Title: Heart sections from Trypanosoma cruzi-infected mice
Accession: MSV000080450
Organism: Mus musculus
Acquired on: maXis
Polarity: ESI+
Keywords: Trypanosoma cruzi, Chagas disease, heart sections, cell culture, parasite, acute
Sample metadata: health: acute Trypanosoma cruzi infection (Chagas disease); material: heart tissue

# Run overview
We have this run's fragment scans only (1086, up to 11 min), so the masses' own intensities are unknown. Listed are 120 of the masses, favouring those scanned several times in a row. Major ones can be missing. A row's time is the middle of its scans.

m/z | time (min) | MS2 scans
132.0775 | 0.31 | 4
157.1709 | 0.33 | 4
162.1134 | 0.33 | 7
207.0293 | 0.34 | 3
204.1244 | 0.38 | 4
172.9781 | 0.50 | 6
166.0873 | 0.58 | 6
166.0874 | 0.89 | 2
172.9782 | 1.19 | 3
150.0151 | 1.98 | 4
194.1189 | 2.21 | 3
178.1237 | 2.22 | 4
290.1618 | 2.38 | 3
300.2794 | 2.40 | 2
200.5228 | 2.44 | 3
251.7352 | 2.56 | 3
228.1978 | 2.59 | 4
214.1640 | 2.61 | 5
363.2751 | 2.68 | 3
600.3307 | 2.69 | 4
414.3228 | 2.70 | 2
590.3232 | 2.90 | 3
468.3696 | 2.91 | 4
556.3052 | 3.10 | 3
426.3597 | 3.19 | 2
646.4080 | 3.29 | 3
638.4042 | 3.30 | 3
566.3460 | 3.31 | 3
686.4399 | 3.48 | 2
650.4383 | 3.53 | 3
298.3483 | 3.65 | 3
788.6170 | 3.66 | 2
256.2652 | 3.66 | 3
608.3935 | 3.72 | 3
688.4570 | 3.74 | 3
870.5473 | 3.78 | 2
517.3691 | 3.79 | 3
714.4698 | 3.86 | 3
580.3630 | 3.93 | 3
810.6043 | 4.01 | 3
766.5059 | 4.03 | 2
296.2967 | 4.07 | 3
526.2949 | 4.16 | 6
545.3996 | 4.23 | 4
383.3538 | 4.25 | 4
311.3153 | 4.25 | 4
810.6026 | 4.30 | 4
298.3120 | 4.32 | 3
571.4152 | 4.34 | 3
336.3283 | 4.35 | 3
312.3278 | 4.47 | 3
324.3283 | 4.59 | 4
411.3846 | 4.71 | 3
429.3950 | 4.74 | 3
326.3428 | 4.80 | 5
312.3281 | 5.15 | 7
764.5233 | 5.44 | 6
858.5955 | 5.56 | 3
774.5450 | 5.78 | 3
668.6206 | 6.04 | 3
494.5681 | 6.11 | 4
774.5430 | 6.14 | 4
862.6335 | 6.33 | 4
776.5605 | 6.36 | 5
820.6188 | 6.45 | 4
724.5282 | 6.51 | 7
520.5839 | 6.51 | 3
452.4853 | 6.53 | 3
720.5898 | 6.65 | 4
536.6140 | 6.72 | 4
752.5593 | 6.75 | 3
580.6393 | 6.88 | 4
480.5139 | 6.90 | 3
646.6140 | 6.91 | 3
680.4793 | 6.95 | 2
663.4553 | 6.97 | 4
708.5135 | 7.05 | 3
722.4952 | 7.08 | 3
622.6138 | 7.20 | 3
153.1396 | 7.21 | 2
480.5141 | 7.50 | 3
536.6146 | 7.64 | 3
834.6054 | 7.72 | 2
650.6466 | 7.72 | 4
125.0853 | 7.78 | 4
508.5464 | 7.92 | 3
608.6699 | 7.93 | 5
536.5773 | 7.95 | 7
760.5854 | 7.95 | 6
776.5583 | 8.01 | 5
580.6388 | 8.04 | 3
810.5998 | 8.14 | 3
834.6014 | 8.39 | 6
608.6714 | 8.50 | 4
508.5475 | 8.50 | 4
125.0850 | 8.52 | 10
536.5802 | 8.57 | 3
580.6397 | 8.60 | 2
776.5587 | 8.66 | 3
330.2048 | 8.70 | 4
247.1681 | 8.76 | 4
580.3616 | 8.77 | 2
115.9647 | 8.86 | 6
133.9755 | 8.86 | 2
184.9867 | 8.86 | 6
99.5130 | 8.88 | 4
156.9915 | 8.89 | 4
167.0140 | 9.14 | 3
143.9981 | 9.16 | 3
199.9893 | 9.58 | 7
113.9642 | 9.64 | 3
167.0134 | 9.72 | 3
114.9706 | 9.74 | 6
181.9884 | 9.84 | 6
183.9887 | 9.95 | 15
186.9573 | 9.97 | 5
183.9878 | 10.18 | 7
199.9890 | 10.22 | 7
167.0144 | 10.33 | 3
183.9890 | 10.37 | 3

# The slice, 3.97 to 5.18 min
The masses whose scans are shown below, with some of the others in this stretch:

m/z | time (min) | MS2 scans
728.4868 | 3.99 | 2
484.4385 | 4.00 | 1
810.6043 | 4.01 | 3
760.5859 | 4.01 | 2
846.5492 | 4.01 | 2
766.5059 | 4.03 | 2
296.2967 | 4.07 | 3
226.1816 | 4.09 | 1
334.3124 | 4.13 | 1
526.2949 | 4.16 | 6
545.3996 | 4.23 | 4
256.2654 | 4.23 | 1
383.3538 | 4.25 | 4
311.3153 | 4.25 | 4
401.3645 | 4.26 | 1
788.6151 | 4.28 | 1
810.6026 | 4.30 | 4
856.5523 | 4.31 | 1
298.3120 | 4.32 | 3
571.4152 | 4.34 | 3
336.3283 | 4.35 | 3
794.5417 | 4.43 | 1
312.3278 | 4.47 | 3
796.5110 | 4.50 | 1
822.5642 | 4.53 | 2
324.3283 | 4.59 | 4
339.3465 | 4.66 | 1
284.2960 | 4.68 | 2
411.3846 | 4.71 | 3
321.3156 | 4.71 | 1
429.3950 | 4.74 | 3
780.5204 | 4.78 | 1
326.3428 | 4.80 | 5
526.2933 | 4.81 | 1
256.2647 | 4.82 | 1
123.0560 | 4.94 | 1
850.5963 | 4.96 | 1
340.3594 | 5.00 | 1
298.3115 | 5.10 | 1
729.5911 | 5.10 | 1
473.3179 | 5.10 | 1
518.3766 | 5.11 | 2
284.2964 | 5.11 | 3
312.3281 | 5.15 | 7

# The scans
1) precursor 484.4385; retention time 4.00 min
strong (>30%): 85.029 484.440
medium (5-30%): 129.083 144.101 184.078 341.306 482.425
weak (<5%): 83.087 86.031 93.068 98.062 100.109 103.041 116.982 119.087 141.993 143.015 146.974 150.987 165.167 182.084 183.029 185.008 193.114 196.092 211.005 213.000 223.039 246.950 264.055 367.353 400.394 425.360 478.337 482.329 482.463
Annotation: [M+H]+ of CAR 22:0, C29H57NO4 (rule-based lipid annotation).
Assigned peaks:
  83.087: C6H11+
  85.029: C4H5O2+
  144.101: C7H14NO2+
  341.306: C21H41O3+ loss of C8H17NO
  484.440: C29H58NO4+ precursor

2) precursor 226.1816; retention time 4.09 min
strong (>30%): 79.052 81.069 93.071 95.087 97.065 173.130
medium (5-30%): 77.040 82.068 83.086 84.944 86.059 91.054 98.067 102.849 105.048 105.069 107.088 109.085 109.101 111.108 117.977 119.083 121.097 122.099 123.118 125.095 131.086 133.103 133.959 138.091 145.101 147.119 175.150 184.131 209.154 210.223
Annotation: Composition C13H24NO2+; not identified further. Confidence 0.99.
Assigned peaks:
  77.040: C6H5+
  81.069: C6H9+ loss of C7H15NO2
  83.086: C6H11+ loss of C7H13NO2
  86.059: C4H8NO+ loss of C9H16O
  91.054: C7H7+
  93.071: C7H9+ loss of C6H15NO2
  95.087: C7H11+ loss of C6H13NO2
  97.065: C6H9O+ loss of C7H15NO
  105.069: C8H9+
  109.101: C8H13+ loss of C5H11NO2
  122.099: C8H12N+ loss of C5H12O2
  123.118: C9H15+ loss of C4H9NO2
  125.095: C8H13O+ loss of C5H11NO
  131.086: C10H11+
  133.103: C10H13+
  138.091: C8H12NO+ loss of C5H12O
  145.101: C11H13+
  209.154: C13H21O2+ loss of NH3

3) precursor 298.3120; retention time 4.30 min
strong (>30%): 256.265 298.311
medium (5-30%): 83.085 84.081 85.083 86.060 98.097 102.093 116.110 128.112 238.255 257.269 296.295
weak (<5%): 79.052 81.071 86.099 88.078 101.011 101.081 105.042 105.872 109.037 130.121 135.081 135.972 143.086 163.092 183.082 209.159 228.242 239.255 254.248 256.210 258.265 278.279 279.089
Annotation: C19H40NO+; most likely C19H39NO as [M+H]+. No structure assigned. Confidence 0.91.
Ranked candidates for C19H39NO [M+H]+:
  Hexadecanoic acid propylamide, CCCCCCCCCCCCCCCC(=O)NCCC 0.38
  Palmitoylisopropylamide, CCCCCCCCCCCCCCCC(=O)NC(C)C 0.06
  something else 0.56
Assigned peaks:
  83.085: C6H11+
  84.081: C5H10N+
  86.060: C4H8NO+
  98.097: C6H12N+
  102.093: C5H12NO+ loss of C14H28
  238.255: C16H32N+ loss of C3H8O
  256.265: C16H34NO+ loss of C3H6
  298.311: C19H40NO+ precursor

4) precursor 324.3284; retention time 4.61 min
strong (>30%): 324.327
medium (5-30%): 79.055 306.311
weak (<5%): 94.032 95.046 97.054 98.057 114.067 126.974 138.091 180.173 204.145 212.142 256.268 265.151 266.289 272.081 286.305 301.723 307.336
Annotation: Best ion formula, uncertain: C21H42NO+. This scan alone may not settle the call.

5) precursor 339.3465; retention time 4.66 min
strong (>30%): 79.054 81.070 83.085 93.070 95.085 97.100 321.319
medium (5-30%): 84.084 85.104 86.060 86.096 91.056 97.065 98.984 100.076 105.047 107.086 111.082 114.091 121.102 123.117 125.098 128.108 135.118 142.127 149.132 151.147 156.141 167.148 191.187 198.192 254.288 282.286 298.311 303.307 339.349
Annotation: Small ions: 135.118 C10H15+, 125.098 C8H13O+, 107.086 C8H11+, 97.100 C7H13+, 86.096 C5H12N+, 86.060 C4H8NO+, 83.085 C6H11+.

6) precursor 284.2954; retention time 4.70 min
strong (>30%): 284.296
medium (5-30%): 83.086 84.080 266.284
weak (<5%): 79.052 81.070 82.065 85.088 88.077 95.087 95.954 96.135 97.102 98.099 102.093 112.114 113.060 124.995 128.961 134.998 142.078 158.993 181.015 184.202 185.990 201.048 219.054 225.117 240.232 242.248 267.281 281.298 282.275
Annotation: C18H38NO+; most likely C18H37NO as [M+H]+. No structure assigned. Confidence 0.85.
Assigned peaks:
  81.070: C6H9+
  82.065: C5H8N+
  83.086: C6H11+
  84.080: C5H10N+
  88.077: C4H10NO+ loss of C14H28
  95.087: C7H11+
  97.102: C7H13+ loss of C11H25NO
  102.093: C5H12NO+ loss of C13H26
  112.114: C7H14N+ loss of C11H24O
  240.232: C15H30NO+ loss of C3H8
  242.248: C15H32NO+ loss of C3H6
  266.284: C18H36N+ loss of H2O
  284.296: C18H38NO+ precursor

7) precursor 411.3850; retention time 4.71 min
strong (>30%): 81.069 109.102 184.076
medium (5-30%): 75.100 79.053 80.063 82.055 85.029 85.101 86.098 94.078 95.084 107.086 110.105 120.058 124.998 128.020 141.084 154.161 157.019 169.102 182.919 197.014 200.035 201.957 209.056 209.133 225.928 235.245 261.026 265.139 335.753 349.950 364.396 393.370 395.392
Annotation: Small ions: 154.161 C10H20N+, 86.098 C5H12N+, 85.101 C6H13+.

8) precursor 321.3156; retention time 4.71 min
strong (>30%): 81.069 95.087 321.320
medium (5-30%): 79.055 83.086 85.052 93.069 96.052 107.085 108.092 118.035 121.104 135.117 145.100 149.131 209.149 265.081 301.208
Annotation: Best ion formula, uncertain: C22H41O+. This scan alone may not settle the call. Confidence 0.89.
Assigned peaks:
  79.055: C6H7+
  81.069: C6H9+
  83.086: C6H11+
  93.069: C7H9+
  95.087: C7H11+
  107.085: C8H11+
  135.117: C10H15+ loss of C12H26O
  149.131: C11H17+ loss of C11H24O
  321.320: C22H41O+ precursor

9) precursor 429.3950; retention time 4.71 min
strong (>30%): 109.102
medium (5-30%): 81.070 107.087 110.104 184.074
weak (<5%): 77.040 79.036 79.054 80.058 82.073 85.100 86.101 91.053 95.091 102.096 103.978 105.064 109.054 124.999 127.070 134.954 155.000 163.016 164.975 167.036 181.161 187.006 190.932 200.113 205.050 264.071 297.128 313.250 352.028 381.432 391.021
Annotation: Best ion formula, uncertain: C26H53O4+. This scan alone may not settle the call. Confidence 0.81.
Assigned peaks:
  81.070: C6H9+
  107.087: C8H11+
  109.102: C8H13+

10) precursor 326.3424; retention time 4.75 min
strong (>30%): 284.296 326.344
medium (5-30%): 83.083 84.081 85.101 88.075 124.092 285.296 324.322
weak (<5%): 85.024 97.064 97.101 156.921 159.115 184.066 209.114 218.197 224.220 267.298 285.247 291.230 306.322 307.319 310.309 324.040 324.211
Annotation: C21H44NO+; most likely C21H43NO as [M+H]+. No structure assigned. Confidence 0.79.
Ranked candidates for C21H43NO [M+H]+:
  N-propyloctadecanamide, CCCCCCCCCCCCCCCCCC(=O)NCCC 0.15
  something else 0.85
Assigned peaks:
  84.081: C5H10N+
  85.101: C6H13+
  88.075: C4H10NO+
  97.064: C6H9O+
  284.296: C18H38NO+ loss of C3H6
  326.344: C21H44NO+ precursor

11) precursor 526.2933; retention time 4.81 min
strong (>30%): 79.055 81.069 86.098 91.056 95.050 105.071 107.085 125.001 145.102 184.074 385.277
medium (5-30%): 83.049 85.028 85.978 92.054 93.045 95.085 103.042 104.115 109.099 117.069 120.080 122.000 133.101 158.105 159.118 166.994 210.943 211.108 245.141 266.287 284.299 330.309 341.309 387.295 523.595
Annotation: Composition C27H45NO7P+; not identified further. This scan alone may not settle the call. Confidence 0.96.
Assigned peaks:
  79.055: C6H7+
  81.069: C6H9+
  83.049: C5H7O+
  85.028: C4H5O2+
  86.098: C5H12N+
  91.056: C7H7+
  95.050: C6H7O+
  95.085: C7H11+
  105.071: C8H9+
  107.085: C8H11+
  117.069: C9H9+
  120.080: C8H10N+
  122.000: C2H5NO3P+
  133.101: C10H13+
  145.102: C11H13+
  159.118: C12H15+
  266.287: C18H36N+
  385.277: C25H37O3+ loss of C2H8NO4P
  387.295: C25H39O3+ loss of C2H6NO4P

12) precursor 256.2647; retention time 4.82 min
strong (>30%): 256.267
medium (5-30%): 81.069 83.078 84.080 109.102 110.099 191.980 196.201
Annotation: Best ion formula, uncertain: C16H34NO+. Confidence 0.68.
Ranked candidates for C16H33NO [M+H]+:
  N-ethyl-4-(2-methylbutan-2-yl)-2-propoxycyclohexan-1-amine, CCCOC1CC(C(C)(C)CC)CCC1NCC 0.20
  something else 0.80
Assigned peaks:
  81.069: C6H9+
  84.080: C5H10N+ loss of C11H24O
  109.102: C8H13+
  256.267: C16H34NO+ precursor

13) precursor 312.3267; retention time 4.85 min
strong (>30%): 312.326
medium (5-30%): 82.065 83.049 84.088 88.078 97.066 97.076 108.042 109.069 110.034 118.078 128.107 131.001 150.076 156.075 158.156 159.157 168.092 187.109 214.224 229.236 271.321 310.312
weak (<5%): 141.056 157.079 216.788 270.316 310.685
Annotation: Best ion formula, uncertain: C20H42NO+. This scan alone may not settle the call.

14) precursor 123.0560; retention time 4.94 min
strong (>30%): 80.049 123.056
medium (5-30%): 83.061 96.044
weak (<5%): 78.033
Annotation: [M+H]+ of C6H6N2O; best candidate, uncertain: Nicotinamide, NC(=O)c1cccnc1. This scan alone may not settle the call. Confidence 0.70.
Ranked candidates for C6H6N2O [M+H]+:
  Nicotinamide, NC(=O)c1cccnc1 0.70
  Isonicotinamide, NC(=O)c1ccncc1 0.03
  2,4-diazabicyclo[4.2.0]octa-1(6),4-dien-3-one, O=c1ncc2c([nH]1)CC2 0.03
  something else 0.24
Assigned peaks:
  78.033: C5H4N+ loss of CH3NO
  80.049: C5H6N+ loss of HNCO
  96.044: C5H6NO+ loss of HCN
  123.056: C6H7N2O+ precursor

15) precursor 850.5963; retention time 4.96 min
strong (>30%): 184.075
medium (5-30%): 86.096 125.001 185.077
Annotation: C48H85NO9P+; most likely C48H84NO9P as [M+H]+. No structure assigned. Confidence 0.89.
Assigned peaks:
  86.096: C5H12N+

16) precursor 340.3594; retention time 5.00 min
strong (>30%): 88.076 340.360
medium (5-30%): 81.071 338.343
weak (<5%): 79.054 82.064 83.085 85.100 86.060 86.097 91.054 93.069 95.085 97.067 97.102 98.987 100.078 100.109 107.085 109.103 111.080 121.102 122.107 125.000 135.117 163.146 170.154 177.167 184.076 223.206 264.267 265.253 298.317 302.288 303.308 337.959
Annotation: C22H46NO+; most likely C22H45NO as [M+H]+. No structure assigned. This scan alone may not settle the call. Confidence 0.75.
Ranked candidates for C22H45NO [M+H]+:
  Docosanamide, CCCCCCCCCCCCCCCCCCCCCC(N)=O 0.32
  something else 0.68
Assigned peaks:
  79.054: C6H7+
  81.071: C6H9+
  83.085: C6H11+
  85.100: C6H13+
  86.060: C4H8NO+
  86.097: C5H12N+
  88.076: C4H10NO+
  95.085: C7H11+
  97.067: C6H9O+
  121.102: C9H13+
  135.117: C10H15+
  170.154: C10H20NO+ loss of C12H26
  340.360: C22H46NO+ precursor

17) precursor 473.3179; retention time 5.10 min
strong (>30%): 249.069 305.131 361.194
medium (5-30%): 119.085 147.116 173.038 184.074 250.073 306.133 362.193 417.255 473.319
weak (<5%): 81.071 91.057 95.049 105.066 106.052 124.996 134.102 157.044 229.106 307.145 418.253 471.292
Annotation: C29H46O3P+; most likely C29H45O3P as [M+H]+. No structure assigned. Confidence 0.89.
Ranked candidates for C29H45O3P [M+H]+:
  CC(C)(C)c1ccc(OP(C)(=O)Oc2ccc(C(C)(C)C)cc2C(C)(C)C)c(C(C)(C)C)c1 0.25
  bis(2,4-ditert-butylphenyl) methyl phosphite, COP(Oc1ccc(C(C)(C)C)cc1C(C)(C)C)Oc1ccc(C(C)(C)C)cc1C(C)(C)C 0.14
  Cc1cc(C(C)(C)C)c(OP(O)Oc2ccc(C(C)(C)C)cc2C(C)(C)C)c(C(C)(C)C)c1 0.11
  something else 0.50
Assigned peaks:
  119.085: C9H11+
  147.116: C11H15+
  305.131: C17H22O3P+ loss of C12H24
  361.194: C21H30O3P+ loss of C8H16
  417.255: C25H38O3P+ loss of C4H8
  473.319: C29H46O3P+ precursor

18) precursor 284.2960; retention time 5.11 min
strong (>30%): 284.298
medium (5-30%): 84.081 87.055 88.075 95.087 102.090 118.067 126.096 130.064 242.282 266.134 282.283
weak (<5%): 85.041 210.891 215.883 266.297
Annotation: Best ion formula, uncertain: C18H38NO+.

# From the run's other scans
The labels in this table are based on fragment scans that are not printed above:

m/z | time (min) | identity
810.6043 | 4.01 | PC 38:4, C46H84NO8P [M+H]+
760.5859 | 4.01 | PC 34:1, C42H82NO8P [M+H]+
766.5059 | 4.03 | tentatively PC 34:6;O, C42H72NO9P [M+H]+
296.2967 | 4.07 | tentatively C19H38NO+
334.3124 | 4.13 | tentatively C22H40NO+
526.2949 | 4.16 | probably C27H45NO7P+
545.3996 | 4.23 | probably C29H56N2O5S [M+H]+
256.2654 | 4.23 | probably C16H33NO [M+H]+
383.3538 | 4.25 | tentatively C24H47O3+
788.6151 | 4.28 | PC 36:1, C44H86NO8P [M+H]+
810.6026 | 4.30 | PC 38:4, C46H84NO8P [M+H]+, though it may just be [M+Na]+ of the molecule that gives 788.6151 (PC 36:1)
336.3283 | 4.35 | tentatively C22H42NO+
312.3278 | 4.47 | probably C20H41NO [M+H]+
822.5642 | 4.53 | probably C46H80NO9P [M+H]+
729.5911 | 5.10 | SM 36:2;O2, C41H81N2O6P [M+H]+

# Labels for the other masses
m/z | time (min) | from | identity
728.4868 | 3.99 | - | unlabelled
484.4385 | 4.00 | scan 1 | CAR 22:0, C29H57NO4 [M+H]+
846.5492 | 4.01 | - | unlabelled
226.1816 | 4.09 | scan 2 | C13H24NO2+
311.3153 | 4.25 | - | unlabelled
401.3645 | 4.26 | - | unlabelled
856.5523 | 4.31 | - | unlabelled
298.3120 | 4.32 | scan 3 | probably C19H39NO [M+H]+
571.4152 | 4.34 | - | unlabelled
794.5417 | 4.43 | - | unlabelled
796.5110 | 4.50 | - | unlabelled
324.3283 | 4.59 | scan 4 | tentatively C21H42NO+
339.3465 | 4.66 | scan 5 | unlabelled
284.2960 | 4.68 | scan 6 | probably C18H37NO [M+H]+
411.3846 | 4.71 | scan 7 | unlabelled
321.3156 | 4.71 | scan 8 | tentatively C22H41O+
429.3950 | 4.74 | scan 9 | tentatively C26H53O4+
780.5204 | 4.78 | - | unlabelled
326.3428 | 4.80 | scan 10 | probably C21H43NO [M+H]+
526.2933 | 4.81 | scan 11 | probably C27H45NO7P+
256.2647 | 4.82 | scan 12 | tentatively C16H34NO+
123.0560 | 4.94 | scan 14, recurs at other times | tentatively Nicotinamide, C6H6N2O [M+H]+ (perhaps background, or a peak's tail)
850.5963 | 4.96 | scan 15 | probably C48H84NO9P [M+H]+
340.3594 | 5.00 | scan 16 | probably C22H45NO [M+H]+
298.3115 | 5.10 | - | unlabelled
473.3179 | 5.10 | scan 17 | probably C29H45O3P [M+H]+
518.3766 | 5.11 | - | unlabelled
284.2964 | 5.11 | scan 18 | tentatively C18H38NO+
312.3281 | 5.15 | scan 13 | tentatively C20H42NO+